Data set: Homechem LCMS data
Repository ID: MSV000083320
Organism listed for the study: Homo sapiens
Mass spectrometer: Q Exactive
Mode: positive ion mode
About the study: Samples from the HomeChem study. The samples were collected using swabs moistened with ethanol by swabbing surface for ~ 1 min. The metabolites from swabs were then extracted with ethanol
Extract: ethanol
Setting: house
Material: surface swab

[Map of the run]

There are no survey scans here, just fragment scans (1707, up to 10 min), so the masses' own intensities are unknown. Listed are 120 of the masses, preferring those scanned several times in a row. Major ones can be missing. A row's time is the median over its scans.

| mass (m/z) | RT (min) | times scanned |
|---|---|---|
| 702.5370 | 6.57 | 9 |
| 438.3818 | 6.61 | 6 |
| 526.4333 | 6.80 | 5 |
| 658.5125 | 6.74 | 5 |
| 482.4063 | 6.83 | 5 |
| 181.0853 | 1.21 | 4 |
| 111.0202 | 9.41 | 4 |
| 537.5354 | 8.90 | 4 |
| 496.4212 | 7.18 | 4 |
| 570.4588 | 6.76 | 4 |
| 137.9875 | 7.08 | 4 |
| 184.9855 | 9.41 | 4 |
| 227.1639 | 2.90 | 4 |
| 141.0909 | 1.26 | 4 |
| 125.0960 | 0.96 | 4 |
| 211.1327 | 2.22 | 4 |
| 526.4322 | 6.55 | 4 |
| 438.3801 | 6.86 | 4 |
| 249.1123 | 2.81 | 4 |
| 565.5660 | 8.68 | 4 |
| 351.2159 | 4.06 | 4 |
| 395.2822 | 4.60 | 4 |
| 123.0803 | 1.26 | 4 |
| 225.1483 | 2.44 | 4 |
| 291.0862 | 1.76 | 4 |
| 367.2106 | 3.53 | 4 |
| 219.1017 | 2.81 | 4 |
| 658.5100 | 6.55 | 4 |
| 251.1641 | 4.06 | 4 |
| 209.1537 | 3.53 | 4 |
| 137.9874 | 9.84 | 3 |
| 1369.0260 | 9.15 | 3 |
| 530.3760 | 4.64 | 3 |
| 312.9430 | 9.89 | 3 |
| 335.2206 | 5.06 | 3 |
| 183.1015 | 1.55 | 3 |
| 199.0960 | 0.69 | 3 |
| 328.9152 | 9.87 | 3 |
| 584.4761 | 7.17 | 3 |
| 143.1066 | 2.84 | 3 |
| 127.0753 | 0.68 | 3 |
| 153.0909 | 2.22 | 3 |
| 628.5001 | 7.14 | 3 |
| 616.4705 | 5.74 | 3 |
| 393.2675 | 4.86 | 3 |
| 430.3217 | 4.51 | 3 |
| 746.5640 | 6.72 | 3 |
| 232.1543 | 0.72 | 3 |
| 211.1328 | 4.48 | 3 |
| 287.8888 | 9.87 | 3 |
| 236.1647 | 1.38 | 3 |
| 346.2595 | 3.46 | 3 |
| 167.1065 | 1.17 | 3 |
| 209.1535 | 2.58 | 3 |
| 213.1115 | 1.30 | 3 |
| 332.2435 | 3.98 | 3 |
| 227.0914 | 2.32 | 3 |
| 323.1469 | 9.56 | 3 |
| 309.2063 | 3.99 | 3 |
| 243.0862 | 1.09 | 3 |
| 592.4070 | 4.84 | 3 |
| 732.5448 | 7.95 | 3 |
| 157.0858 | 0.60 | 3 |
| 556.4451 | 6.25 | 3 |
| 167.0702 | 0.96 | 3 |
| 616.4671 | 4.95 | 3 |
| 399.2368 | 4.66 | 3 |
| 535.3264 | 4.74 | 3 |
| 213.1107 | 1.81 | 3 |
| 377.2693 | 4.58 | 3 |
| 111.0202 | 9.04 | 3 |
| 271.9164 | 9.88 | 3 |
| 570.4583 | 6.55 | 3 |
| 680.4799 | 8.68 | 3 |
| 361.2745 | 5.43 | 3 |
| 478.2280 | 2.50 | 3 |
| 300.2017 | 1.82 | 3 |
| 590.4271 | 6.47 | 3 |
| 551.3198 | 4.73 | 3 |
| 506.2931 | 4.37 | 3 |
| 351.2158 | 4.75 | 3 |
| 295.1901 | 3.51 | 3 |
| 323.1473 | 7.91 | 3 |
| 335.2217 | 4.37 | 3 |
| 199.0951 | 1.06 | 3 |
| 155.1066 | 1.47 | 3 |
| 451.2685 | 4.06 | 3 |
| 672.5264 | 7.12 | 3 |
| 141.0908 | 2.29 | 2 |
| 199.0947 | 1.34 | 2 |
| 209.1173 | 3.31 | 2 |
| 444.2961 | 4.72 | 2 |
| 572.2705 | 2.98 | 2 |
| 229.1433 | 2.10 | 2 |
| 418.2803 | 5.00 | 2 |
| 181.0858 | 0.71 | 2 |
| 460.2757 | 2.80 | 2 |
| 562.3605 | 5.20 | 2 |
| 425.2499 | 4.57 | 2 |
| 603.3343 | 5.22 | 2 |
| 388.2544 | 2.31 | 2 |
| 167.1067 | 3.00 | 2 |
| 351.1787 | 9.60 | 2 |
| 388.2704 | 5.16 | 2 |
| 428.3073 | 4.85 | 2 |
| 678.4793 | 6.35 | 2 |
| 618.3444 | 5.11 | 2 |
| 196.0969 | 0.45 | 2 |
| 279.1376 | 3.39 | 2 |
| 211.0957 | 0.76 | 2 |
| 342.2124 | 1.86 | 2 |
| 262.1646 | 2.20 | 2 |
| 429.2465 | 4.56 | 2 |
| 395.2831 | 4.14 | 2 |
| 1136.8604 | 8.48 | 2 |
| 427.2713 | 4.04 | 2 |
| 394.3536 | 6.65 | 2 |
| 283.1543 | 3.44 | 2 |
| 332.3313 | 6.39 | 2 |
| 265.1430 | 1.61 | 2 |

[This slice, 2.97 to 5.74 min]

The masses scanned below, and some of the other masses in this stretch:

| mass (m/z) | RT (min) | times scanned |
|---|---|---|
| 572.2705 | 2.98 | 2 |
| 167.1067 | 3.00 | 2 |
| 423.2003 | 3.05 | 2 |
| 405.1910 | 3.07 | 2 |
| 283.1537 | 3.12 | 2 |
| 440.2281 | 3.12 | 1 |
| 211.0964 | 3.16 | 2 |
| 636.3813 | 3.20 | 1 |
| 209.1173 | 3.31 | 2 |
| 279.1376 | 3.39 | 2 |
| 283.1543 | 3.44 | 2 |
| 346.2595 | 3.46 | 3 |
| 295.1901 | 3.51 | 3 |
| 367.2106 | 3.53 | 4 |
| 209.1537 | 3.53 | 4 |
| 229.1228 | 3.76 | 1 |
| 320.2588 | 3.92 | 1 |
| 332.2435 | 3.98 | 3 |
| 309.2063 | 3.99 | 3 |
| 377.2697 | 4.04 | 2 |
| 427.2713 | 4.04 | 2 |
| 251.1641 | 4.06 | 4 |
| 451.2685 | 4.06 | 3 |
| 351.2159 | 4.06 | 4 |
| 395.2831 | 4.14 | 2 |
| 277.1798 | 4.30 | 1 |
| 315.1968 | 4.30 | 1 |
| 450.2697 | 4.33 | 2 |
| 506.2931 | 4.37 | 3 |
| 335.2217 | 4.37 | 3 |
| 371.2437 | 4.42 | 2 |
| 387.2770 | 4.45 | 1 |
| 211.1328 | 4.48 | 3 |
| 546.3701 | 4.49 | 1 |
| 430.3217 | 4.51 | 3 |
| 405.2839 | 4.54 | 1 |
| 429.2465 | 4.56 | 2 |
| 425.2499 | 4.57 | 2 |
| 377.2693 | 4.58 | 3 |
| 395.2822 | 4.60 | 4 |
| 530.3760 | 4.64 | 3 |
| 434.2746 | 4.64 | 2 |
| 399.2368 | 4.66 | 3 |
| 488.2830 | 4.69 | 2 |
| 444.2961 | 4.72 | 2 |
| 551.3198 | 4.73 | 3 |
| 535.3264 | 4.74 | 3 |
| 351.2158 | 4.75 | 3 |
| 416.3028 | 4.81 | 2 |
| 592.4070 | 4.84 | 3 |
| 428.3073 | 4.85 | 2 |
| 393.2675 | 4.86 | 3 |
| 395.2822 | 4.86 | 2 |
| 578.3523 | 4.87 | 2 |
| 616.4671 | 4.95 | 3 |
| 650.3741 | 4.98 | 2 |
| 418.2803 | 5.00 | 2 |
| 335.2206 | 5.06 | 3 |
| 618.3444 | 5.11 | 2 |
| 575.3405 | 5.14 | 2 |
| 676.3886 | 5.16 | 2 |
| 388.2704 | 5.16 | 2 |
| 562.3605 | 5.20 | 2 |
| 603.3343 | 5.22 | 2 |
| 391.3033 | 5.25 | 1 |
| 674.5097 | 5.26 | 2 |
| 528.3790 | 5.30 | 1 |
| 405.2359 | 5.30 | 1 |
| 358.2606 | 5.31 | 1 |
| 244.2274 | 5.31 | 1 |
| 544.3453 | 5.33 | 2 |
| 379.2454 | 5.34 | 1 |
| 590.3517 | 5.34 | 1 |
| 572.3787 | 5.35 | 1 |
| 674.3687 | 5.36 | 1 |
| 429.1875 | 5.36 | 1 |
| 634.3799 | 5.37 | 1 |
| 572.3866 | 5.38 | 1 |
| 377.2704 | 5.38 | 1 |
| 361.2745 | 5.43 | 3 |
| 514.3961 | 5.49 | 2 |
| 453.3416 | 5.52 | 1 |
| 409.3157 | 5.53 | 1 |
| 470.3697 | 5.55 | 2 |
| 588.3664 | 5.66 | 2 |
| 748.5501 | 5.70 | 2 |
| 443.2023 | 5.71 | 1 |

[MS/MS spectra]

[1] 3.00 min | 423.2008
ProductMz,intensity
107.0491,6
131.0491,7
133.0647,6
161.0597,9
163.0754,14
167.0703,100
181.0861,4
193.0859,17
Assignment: The ion is C22H31O8+. Class: Dibenzylbutane lignans.
Annotated peaks:
193.0859 C11H13O3+
181.0861 C10H13O3+
167.0703 C9H11O3+
163.0754 C10H11O2+
161.0597 C10H9O2+
133.0647 C9H9O+
131.0491 C9H7O+
107.0491 C7H7O+

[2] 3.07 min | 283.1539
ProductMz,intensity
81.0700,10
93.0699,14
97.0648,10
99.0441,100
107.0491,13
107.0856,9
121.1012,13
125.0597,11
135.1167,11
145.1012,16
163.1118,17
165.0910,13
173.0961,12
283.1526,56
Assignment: The ion is C15H23O5+.
Annotated peaks:
283.1526 precursor
173.0961 C12H13O+
165.0910 C10H13O2+
163.1118 C11H15O+
145.1012 C11H13+
135.1167 C10H15+
125.0597 C7H9O2+
121.1012 C9H13+
107.0856 C8H11+
107.0491 C7H7O+
99.0441 C5H7O2+
97.0648 C6H9O+
93.0699 C7H9+
81.0700 C6H9+

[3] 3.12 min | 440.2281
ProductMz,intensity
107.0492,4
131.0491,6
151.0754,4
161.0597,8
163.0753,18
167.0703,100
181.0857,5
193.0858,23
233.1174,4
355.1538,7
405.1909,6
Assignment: [M+NH4]+ of C22H30O8; best candidate, uncertain: 5,5'-Dimethoxysecoisolariciresinol, COc1cc(CC(CO)C(CO)Cc2cc(OC)c(O)c(OC)c2)cc(OC)c1O.
Annotated peaks:
405.1909 C22H29O7+ (H2O + NH3 lost)
355.1538 C21H23O5+
233.1174 C14H17O3+
193.0858 C11H13O3+
181.0857 C10H13O3+
167.0703 C9H11O3+
163.0753 C10H11O2+
161.0597 C10H9O2+
151.0754 C9H11O2+
131.0491 C9H7O+
107.0492 C7H7O+
Candidates for C22H30O8 [M+NH4]+, with the chance of each:
5,5'-Dimethoxysecoisolariciresinol, COc1cc(CC(CO)C(CO)Cc2cc(OC)c(O)c(OC)c2)cc(OC)c1O, p=0.54
something else, p=0.46

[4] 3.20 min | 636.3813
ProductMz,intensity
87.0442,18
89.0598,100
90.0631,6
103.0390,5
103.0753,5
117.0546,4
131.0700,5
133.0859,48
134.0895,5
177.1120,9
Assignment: Ion C27H58NO15+, likely [M+NH4]+ of C27H54O15; structure open. Class: Carboxylic acids and derivatives.
Annotated peaks:
177.1120 C8H17O4+
133.0859 C6H13O3+
131.0700 C6H11O3+
117.0546 C5H9O3+
103.0753 C5H11O2+
103.0390 C4H7O3+
89.0598 C4H9O2+
87.0442 C4H7O2+
Candidates for C27H54O15 [M+NH4]+, with the chance of each:
O=C(O)CCOCCOCCOCCOCCOCCOCCOCCOCCOCCOCCOCCOCCO, p=0.18
COC(=O)COCCOCCOCCOCCOCCOCCOCCOCCOCCOCCOCCOCCO, p=0.13
O=COCCOCCOCCOCCOCCOCCOCCOCCOCCOCCOCCOCCOCCO (in silico), p=0.05
something else, p=0.64

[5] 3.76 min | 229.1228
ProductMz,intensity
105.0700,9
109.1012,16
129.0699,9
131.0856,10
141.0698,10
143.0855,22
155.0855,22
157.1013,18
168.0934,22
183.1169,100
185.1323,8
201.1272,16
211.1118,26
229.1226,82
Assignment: The ion is C15H17O2+.
Annotated peaks:
229.1226 precursor
211.1118 C15H15O+ (H2O lost)
201.1272 C14H17O+ (CO lost)
185.1323 C14H17+ (CO2 lost)
183.1169 C14H15+ (CH2O2 lost)
168.0934 C13H12+•
157.1013 C12H13+ (C3H4O2 lost)
155.0855 C12H11+ (C3H6O2 lost)
143.0855 C11H11+ (C4H6O2 lost)
141.0698 C11H9+ (C4H8O2 lost)
131.0856 C10H11+ (C5H6O2 lost)
129.0699 C10H9+
109.1012 C8H13+
105.0700 C8H9+

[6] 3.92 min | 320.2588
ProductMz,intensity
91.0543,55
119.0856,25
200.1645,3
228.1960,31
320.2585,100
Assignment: Ion C20H34NO2+, likely [M+H]+ of C20H33NO2; structure open.
Annotated peaks:
320.2585 precursor
228.1960 C13H26NO2+ (C7H8 lost)
200.1645 C11H22NO2+
119.0856 C9H11+
91.0543 C7H7+

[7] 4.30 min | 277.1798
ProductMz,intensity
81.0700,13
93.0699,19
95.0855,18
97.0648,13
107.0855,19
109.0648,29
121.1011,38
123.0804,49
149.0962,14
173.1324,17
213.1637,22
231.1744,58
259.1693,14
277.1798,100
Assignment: Level 3: related to the [M+H-H2O]+ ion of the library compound, C=C1CCC2C(C)(C(=O)O)CCCC2(C)C1CCC(=CCO)CO, with -C3H6 (-42.0470 Da). (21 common, 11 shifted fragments) Ion formula C17H25O3+. The formula is firmer than the structure.
Annotated peaks:
277.1798 precursor
259.1693 C17H23O2+ (H2O lost)
231.1744 C16H23O+ (CH2O2 lost)
213.1637 C16H21+ (CH2O2 + H2O lost)
173.1324 C13H17+
149.0962 C10H13O+
123.0804 C8H11O+
121.1011 C9H13+
109.0648 C7H9O+
107.0855 C8H11+
97.0648 C6H9O+
95.0855 C7H11+
93.0699 C7H9+
81.0700 C6H9+

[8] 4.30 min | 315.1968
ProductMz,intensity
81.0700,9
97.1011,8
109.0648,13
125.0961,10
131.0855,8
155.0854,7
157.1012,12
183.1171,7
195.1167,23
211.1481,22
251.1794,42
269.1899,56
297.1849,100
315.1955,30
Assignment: The ion is C20H27O3+. Class: Prenol lipids.
Annotated peaks:
315.1955 precursor
297.1849 C20H25O2+ (H2O lost)
269.1899 C19H25O+ (CH2O2 lost)
251.1794 C19H23+ (CH2O2 + H2O lost)
211.1481 C16H19+
195.1167 C15H15+
183.1171 C14H15+
157.1012 C12H13+
155.0854 C12H11+
131.0855 C10H11+
125.0961 C8H13O+
109.0648 C7H9O+
97.1011 C7H13+
81.0700 C6H9+

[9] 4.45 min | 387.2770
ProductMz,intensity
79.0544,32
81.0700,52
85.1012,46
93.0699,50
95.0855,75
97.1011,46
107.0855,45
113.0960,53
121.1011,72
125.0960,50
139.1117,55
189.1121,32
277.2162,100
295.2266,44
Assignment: Formula only (level 4): ion C24H37NO3+; adduct uncertain.
Annotated peaks:
295.2266 C18H31O3+ (C6H6N lost)
277.2162 C18H29O2+
139.1117 C9H15O+
125.0960 C8H13O+
121.1011 C9H13+
113.0960 C7H13O+
107.0855 C8H11+
97.1011 C7H13+
95.0855 C7H11+
93.0699 C7H9+
85.1012 C6H13+
81.0700 C6H9+
79.0544 C6H7+

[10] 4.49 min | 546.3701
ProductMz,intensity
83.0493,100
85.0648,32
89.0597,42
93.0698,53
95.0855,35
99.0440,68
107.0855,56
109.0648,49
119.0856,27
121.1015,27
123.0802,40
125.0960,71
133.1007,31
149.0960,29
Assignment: Fragments with one fitting formula: 149.0960 C10H13O+, 133.1007 C10H13+, 125.0960 C8H13O+, 123.0802 C8H11O+, 121.1015 C9H13+, 119.0856 C9H11+, 109.0648 C7H9O+, 107.0855 C8H11+, 99.0440 C5H7O2+, 95.0855 C7H11+, 93.0698 C7H9+, 89.0597 C4H9O2+, 85.0648 C5H9O+, 83.0493 C5H7O+. No confident formula. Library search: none.

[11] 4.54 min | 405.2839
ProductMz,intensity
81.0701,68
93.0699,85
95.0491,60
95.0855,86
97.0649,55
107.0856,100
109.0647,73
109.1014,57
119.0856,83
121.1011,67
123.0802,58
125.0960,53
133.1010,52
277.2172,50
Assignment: Ion C21H41O7+, likely [M+H]+ of C21H40O7; structure open. Class: Fatty Acyls. A better scan would help confirm this.
Annotated peaks:
133.1010 C10H13+
125.0960 C8H13O+
123.0802 C8H11O+
121.1011 C9H13+
119.0856 C9H11+
109.1014 C8H13+
109.0647 C7H9O+
107.0856 C8H11+
97.0649 C6H9O+
95.0855 C7H11+
95.0491 C6H7O+
93.0699 C7H9+
81.0701 C6H9+

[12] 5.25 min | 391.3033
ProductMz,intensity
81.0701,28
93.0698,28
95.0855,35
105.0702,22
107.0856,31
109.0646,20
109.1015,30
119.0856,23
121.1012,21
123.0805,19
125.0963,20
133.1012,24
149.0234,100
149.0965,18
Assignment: Fragments with one fitting formula: 149.0965 C10H13O+, 133.1012 C10H13+, 125.0963 C8H13O+, 123.0805 C8H11O+, 121.1012 C9H13+, 119.0856 C9H11+, 109.1015 C8H13+, 109.0646 C7H9O+, 107.0856 C8H11+, 105.0702 C8H9+, 95.0855 C7H11+, 93.0698 C7H9+, 81.0701 C6H9+. No confident formula. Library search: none.

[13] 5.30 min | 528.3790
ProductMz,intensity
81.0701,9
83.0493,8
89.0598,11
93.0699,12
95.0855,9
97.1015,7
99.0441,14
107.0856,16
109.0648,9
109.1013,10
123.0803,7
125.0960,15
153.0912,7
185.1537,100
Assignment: Fragments with one fitting formula: 153.0912 C9H13O2+, 125.0960 C8H13O+, 123.0803 C8H11O+, 109.1013 C8H13+, 109.0648 C7H9O+, 107.0856 C8H11+, 99.0441 C5H7O2+, 97.1015 C7H13+, 95.0855 C7H11+, 93.0699 C7H9+, 89.0598 C4H9O2+, 83.0493 C5H7O+, 81.0701 C6H9+. Ranked ion formulas (unconfirmed): C31H50N3O4+, score 0.48. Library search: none.

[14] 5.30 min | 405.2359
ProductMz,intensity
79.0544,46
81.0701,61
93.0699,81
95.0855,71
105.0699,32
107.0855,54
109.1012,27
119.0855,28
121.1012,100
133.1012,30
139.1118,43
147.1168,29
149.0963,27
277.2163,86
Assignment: Fragments with one fitting formula: 149.0963 C10H13O+, 147.1168 C11H15+, 139.1118 C9H15O+, 133.1012 C10H13+, 121.1012 C9H13+, 119.0855 C9H11+, 109.1012 C8H13+, 107.0855 C8H11+, 105.0699 C8H9+, 95.0855 C7H11+, 93.0699 C7H9+, 81.0701 C6H9+, 79.0544 C6H7+. No confident formula. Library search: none.

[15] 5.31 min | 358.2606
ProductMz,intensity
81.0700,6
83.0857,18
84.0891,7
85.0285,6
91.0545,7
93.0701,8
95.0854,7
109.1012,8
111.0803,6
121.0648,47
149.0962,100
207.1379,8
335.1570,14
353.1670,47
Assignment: Fragments with one fitting formula: 149.0962 C10H13O+, 121.0648 C8H9O+, 111.0803 C7H11O+, 109.1012 C8H13+, 95.0854 C7H11+, 93.0701 C7H9+, 91.0545 C7H7+, 85.0285 C4H5O2+, 83.0857 C6H11+, 81.0700 C6H9+. No confident formula. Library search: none.

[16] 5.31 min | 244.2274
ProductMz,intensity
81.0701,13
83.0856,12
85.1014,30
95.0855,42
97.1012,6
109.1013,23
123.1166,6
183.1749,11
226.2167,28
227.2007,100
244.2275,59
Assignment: Tentatively N-lauroylethanolamine, CCCCCCCCCCCC(=O)NCCO or a related isomer (C14H29NO2, [M+H]+). Class: Organonitrogen compounds.
Annotated peaks:
244.2275 precursor
227.2007 C14H27O2+ (NH3 lost)
226.2167 C14H28NO+ (H2O lost)
183.1749 C12H23O+ (C2H7NO lost)
123.1166 C9H15+
109.1013 C8H13+
97.1012 C7H13+
95.0855 C7H11+
85.1014 C6H13+
83.0856 C6H11+
81.0701 C6H9+

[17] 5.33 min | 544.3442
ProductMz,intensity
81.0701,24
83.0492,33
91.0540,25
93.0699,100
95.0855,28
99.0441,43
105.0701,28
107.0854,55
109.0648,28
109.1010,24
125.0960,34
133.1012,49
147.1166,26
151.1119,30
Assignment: Fragments with one fitting formula: 151.1119 C10H15O+, 147.1166 C11H15+, 133.1012 C10H13+, 125.0960 C8H13O+, 109.1010 C8H13+, 109.0648 C7H9O+, 107.0854 C8H11+, 105.0701 C8H9+, 99.0441 C5H7O2+, 95.0855 C7H11+, 93.0699 C7H9+, 91.0540 C7H7+, 83.0492 C5H7O+, 81.0701 C6H9+. Ranked ion formulas (unconfirmed): C32H50NO4S+, score 0.20. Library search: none.

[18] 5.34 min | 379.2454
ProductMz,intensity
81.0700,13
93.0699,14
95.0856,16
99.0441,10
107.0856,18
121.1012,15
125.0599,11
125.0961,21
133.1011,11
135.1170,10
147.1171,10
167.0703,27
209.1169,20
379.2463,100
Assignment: Fragments with one fitting formula: 147.1171 C11H15+, 135.1170 C10H15+, 133.1011 C10H13+, 125.0961 C8H13O+, 125.0599 C7H9O2+, 121.1012 C9H13+, 107.0856 C8H11+, 99.0441 C5H7O2+, 95.0856 C7H11+, 93.0699 C7H9+, 81.0700 C6H9+. Ranked ion formulas (unconfirmed): C20H36NaO5+, score 0.28. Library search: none.

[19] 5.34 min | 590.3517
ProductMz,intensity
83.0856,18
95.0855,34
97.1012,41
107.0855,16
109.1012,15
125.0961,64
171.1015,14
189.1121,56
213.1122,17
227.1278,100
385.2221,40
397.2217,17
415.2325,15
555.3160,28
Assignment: Fragments with one fitting formula: 171.1015 C9H15O3+, 125.0961 C8H13O+, 109.1012 C8H13+, 107.0855 C8H11+, 97.1012 C7H13+, 95.0855 C7H11+, 83.0856 C6H11+. Ranked ion formulas (unconfirmed): C29H52NO11+, score 0.20. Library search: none.

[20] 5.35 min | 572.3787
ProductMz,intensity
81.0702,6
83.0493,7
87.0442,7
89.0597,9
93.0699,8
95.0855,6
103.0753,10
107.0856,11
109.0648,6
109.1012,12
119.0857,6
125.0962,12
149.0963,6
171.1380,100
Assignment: Ion C30H54NO9+, likely [M+NH4]+ of C30H50O9; structure open.
Annotated peaks:
171.1380 C10H19O2+
149.0963 C10H13O+
125.0962 C8H13O+
119.0857 C9H11+
109.1012 C8H13+
109.0648 C7H9O+
107.0856 C8H11+
103.0753 C5H11O2+
95.0855 C7H11+
93.0699 C7H9+
89.0597 C4H9O2+
87.0442 C4H7O2+
83.0493 C5H7O+
81.0702 C6H9+

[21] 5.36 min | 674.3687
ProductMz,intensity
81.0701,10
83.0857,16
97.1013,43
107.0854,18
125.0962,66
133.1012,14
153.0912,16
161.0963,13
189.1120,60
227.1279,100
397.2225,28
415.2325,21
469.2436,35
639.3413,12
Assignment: Fragments with one fitting formula: 153.0912 C9H13O2+, 133.1012 C10H13+, 125.0962 C8H13O+, 107.0854 C8H11+, 97.1013 C7H13+, 83.0857 C6H11+, 81.0701 C6H9+. Ranked ion formulas (unconfirmed): C32H56N3O10S+, score 0.15. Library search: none.

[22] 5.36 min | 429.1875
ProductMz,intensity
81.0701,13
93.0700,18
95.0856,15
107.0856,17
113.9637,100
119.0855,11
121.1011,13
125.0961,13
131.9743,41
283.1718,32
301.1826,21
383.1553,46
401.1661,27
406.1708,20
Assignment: Best ion formula, uncertain: C22H30NaO7+. Much of the strong signal is not assigned to this ion.

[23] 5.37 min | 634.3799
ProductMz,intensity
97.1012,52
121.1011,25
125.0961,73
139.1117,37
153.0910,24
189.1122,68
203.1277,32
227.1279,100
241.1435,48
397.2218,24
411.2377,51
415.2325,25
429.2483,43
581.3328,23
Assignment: Best ion formula, uncertain: C31H56NO12+.
Annotated peaks:
581.3328 C31H49O10+ (2 H2O + NH3 lost)
429.2483 C22H37O8+
415.2325 C21H35O8+
411.2377 C22H35O7+
397.2218 C21H33O7+
241.1435 C13H21O4+
227.1279 C12H19O4+
203.1277 C10H19O4+
189.1122 C9H17O4+
153.0910 C9H13O2+
139.1117 C9H15O+
125.0961 C8H13O+
121.1011 C9H13+
97.1012 C7H13+

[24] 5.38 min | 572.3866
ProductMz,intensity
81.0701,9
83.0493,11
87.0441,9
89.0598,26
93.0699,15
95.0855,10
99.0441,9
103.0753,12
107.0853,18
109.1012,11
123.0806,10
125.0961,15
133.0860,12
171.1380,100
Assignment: Fragments with one fitting formula: 171.1380 C10H19O2+, 133.0860 C6H13O3+, 125.0961 C8H13O+, 123.0806 C8H11O+, 109.1012 C8H13+, 107.0853 C8H11+, 103.0753 C5H11O2+, 99.0441 C5H7O2+, 95.0855 C7H11+, 93.0699 C7H9+, 89.0598 C4H9O2+, 87.0441 C4H7O2+, 83.0493 C5H7O+, 81.0701 C6H9+. No confident formula. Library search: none.

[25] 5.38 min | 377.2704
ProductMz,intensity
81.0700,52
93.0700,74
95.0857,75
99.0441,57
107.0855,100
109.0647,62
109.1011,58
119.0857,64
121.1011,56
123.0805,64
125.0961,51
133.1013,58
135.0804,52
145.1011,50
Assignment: Fragments with one fitting formula: 145.1011 C11H13+, 135.0804 C9H11O+, 133.1013 C10H13+, 125.0961 C8H13O+, 123.0805 C8H11O+, 121.1011 C9H13+, 119.0857 C9H11+, 109.1011 C8H13+, 109.0647 C7H9O+, 107.0855 C8H11+, 99.0441 C5H7O2+, 95.0857 C7H11+, 93.0700 C7H9+, 81.0700 C6H9+. No confident formula. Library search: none.

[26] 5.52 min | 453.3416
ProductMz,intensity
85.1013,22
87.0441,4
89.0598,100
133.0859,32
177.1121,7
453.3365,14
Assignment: The ion is C23H49O8+. Class: Organooxygen compounds.
Annotated peaks:
177.1121 C8H17O4+
133.0859 C6H13O3+
89.0598 C4H9O2+
87.0441 C4H7O2+
85.1013 C6H13+

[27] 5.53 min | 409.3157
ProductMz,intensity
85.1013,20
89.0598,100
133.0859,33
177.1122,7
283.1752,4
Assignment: The ion is C21H45O7+. Class: Organooxygen compounds.
Annotated peaks:
283.1752 C12H27O7+
177.1122 C8H17O4+
133.0859 C6H13O3+
89.0598 C4H9O2+
85.1013 C6H13+

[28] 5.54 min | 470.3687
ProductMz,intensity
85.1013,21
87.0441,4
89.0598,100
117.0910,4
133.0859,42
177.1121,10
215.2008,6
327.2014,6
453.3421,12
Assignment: [M+NH4]+ of C23H48O8; best candidate, uncertain: CCCCCCCCCOCCOCCOCCOCCOCCOCCOCCO. Class: Organooxygen compounds.
Annotated peaks:
453.3421 C23H49O8+ (NH3 lost)
327.2014 C14H31O8+
215.2008 C13H27O2+
177.1121 C8H17O4+
133.0859 C6H13O3+
117.0910 C6H13O2+
89.0598 C4H9O2+
87.0441 C4H7O2+
85.1013 C6H13+
Candidates for C23H48O8 [M+NH4]+, with the chance of each:
CCCCCCCCCOCCOCCOCCOCCOCCOCCOCCO, p=0.62
something else, p=0.38

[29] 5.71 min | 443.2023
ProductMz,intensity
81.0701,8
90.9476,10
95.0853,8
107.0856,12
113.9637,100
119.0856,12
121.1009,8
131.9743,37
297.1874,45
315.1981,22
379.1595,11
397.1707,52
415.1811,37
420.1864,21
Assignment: Fragments with one fitting formula: 121.1009 C9H13+, 119.0856 C9H11+, 107.0856 C8H11+, 95.0853 C7H11+, 81.0701 C6H9+. No confident formula. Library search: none.

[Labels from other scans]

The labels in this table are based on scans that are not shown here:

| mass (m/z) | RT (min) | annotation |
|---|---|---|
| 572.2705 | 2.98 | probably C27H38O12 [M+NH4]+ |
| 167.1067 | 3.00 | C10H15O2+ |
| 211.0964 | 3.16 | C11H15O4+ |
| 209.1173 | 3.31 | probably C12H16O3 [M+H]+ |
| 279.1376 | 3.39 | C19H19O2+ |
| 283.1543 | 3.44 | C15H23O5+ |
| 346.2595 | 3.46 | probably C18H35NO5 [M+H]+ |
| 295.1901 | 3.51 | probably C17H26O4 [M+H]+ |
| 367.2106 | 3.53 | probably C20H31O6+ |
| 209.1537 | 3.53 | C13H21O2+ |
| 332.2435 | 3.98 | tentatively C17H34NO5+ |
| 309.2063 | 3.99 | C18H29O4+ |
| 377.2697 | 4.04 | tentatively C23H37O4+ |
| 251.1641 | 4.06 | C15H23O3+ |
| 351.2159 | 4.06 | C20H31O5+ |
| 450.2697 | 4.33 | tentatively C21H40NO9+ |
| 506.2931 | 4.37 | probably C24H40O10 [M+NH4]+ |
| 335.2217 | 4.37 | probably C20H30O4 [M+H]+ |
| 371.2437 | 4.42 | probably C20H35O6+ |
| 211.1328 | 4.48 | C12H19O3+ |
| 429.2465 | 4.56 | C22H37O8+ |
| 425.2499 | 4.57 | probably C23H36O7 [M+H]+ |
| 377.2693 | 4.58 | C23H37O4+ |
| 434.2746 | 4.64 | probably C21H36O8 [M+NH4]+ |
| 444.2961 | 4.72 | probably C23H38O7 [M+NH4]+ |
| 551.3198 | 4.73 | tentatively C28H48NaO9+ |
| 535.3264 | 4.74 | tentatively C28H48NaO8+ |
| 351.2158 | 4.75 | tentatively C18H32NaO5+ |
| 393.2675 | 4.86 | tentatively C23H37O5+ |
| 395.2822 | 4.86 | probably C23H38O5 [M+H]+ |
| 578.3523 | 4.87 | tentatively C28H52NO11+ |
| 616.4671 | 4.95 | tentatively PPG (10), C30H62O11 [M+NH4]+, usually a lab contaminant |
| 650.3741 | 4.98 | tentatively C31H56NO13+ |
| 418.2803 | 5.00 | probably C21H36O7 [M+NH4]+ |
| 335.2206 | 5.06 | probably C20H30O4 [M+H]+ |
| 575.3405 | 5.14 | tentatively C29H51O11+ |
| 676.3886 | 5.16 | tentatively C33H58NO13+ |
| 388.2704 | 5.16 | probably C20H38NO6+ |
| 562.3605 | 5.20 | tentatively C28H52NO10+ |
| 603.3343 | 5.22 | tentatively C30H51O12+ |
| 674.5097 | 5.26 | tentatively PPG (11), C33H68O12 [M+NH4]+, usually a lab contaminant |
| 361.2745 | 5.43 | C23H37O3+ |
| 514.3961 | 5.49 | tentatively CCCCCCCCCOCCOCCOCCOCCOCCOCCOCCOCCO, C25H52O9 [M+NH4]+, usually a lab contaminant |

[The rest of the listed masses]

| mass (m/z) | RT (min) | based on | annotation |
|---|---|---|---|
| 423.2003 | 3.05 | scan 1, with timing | probably [M+H]+ of the molecule that gives 440.2281 (tentatively 5,5'-Dimethoxysecoisolariciresinol) |
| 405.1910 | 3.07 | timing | probably [M+H-H2O]+ of the molecule that gives 440.2281 (tentatively 5,5'-Dimethoxysecoisolariciresinol) |
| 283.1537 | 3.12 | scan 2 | C15H23O5+ |
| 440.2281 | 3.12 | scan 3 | tentatively 5,5'-Dimethoxysecoisolariciresinol, C22H30O8 [M+NH4]+ |
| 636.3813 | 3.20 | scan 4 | probably C27H54O15 [M+NH4]+ |
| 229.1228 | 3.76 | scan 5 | C15H17O2+ |
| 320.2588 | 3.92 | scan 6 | probably C20H33NO2 [M+H]+ |
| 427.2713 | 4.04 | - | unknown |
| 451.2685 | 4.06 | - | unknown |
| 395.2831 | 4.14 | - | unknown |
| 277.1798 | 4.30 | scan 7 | C17H25O3+ |
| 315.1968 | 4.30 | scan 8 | C20H27O3+ |
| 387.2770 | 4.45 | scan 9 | C24H37NO3+ |
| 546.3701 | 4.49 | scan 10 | unknown |
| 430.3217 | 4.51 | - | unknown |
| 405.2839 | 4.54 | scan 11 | probably C21H40O7 [M+H]+ |
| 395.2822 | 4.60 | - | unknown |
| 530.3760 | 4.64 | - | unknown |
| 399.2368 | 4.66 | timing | probably [M+H-H2O]+ of the molecule that gives 434.2746 (C21H36O8) |
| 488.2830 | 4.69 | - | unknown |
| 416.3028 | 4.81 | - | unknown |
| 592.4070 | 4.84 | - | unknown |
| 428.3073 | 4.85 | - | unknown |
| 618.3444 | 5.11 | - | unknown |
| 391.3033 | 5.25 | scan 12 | unknown |
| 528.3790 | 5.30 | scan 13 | unknown |
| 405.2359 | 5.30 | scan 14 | unknown |
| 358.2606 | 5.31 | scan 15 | unknown |
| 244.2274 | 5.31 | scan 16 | tentatively N-lauroylethanolamine or an isomer, C14H29NO2 [M+H]+ |
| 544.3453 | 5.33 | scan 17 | unknown |
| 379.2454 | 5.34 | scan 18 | unknown |
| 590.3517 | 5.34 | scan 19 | unknown |
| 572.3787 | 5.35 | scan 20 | probably C30H50O9 [M+NH4]+ |
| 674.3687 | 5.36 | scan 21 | unknown |
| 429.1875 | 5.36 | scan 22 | tentatively C22H30NaO7+ (the spectrum may be mixed) |
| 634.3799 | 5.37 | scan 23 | tentatively C31H56NO12+ |
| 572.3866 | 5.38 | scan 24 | unknown |
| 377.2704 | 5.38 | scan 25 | unknown |
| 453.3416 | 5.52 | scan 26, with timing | probably [M+H]+ of the molecule that gives 470.3697 (tentatively CCCCCCCCCOCCOCCOCCOCCOCCOCCOCCO), usually a lab contaminant |
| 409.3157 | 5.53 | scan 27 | C21H45O7+ |
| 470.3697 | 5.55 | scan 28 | tentatively CCCCCCCCCOCCOCCOCCOCCOCCOCCOCCO, C23H48O8 [M+NH4]+, usually a lab contaminant |
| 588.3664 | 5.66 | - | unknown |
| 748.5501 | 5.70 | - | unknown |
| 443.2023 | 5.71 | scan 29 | unknown |

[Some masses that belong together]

- At 3.12 min, 3 masses probably come from one molecule, tentatively 5,5'-Dimethoxysecoisolariciresinol (C22H30O8): 440.2281 [M+NH4]+, 423.2003 [M+H]+ and 405.1910 [M+H-H2O]+.
- At 4.64 min, 2 masses probably come from one molecule, C21H36O8: 434.2746 [M+NH4]+ and 399.2368 [M+H-H2O]+.
- At 5.55 min, 2 masses probably come from one molecule, tentatively CCCCCCCCCOCCOCCOCCOCCOCCOCCOCCO (C23H48O8), usually a lab contaminant: 470.3697 [M+NH4]+ and 453.3416 [M+H]+.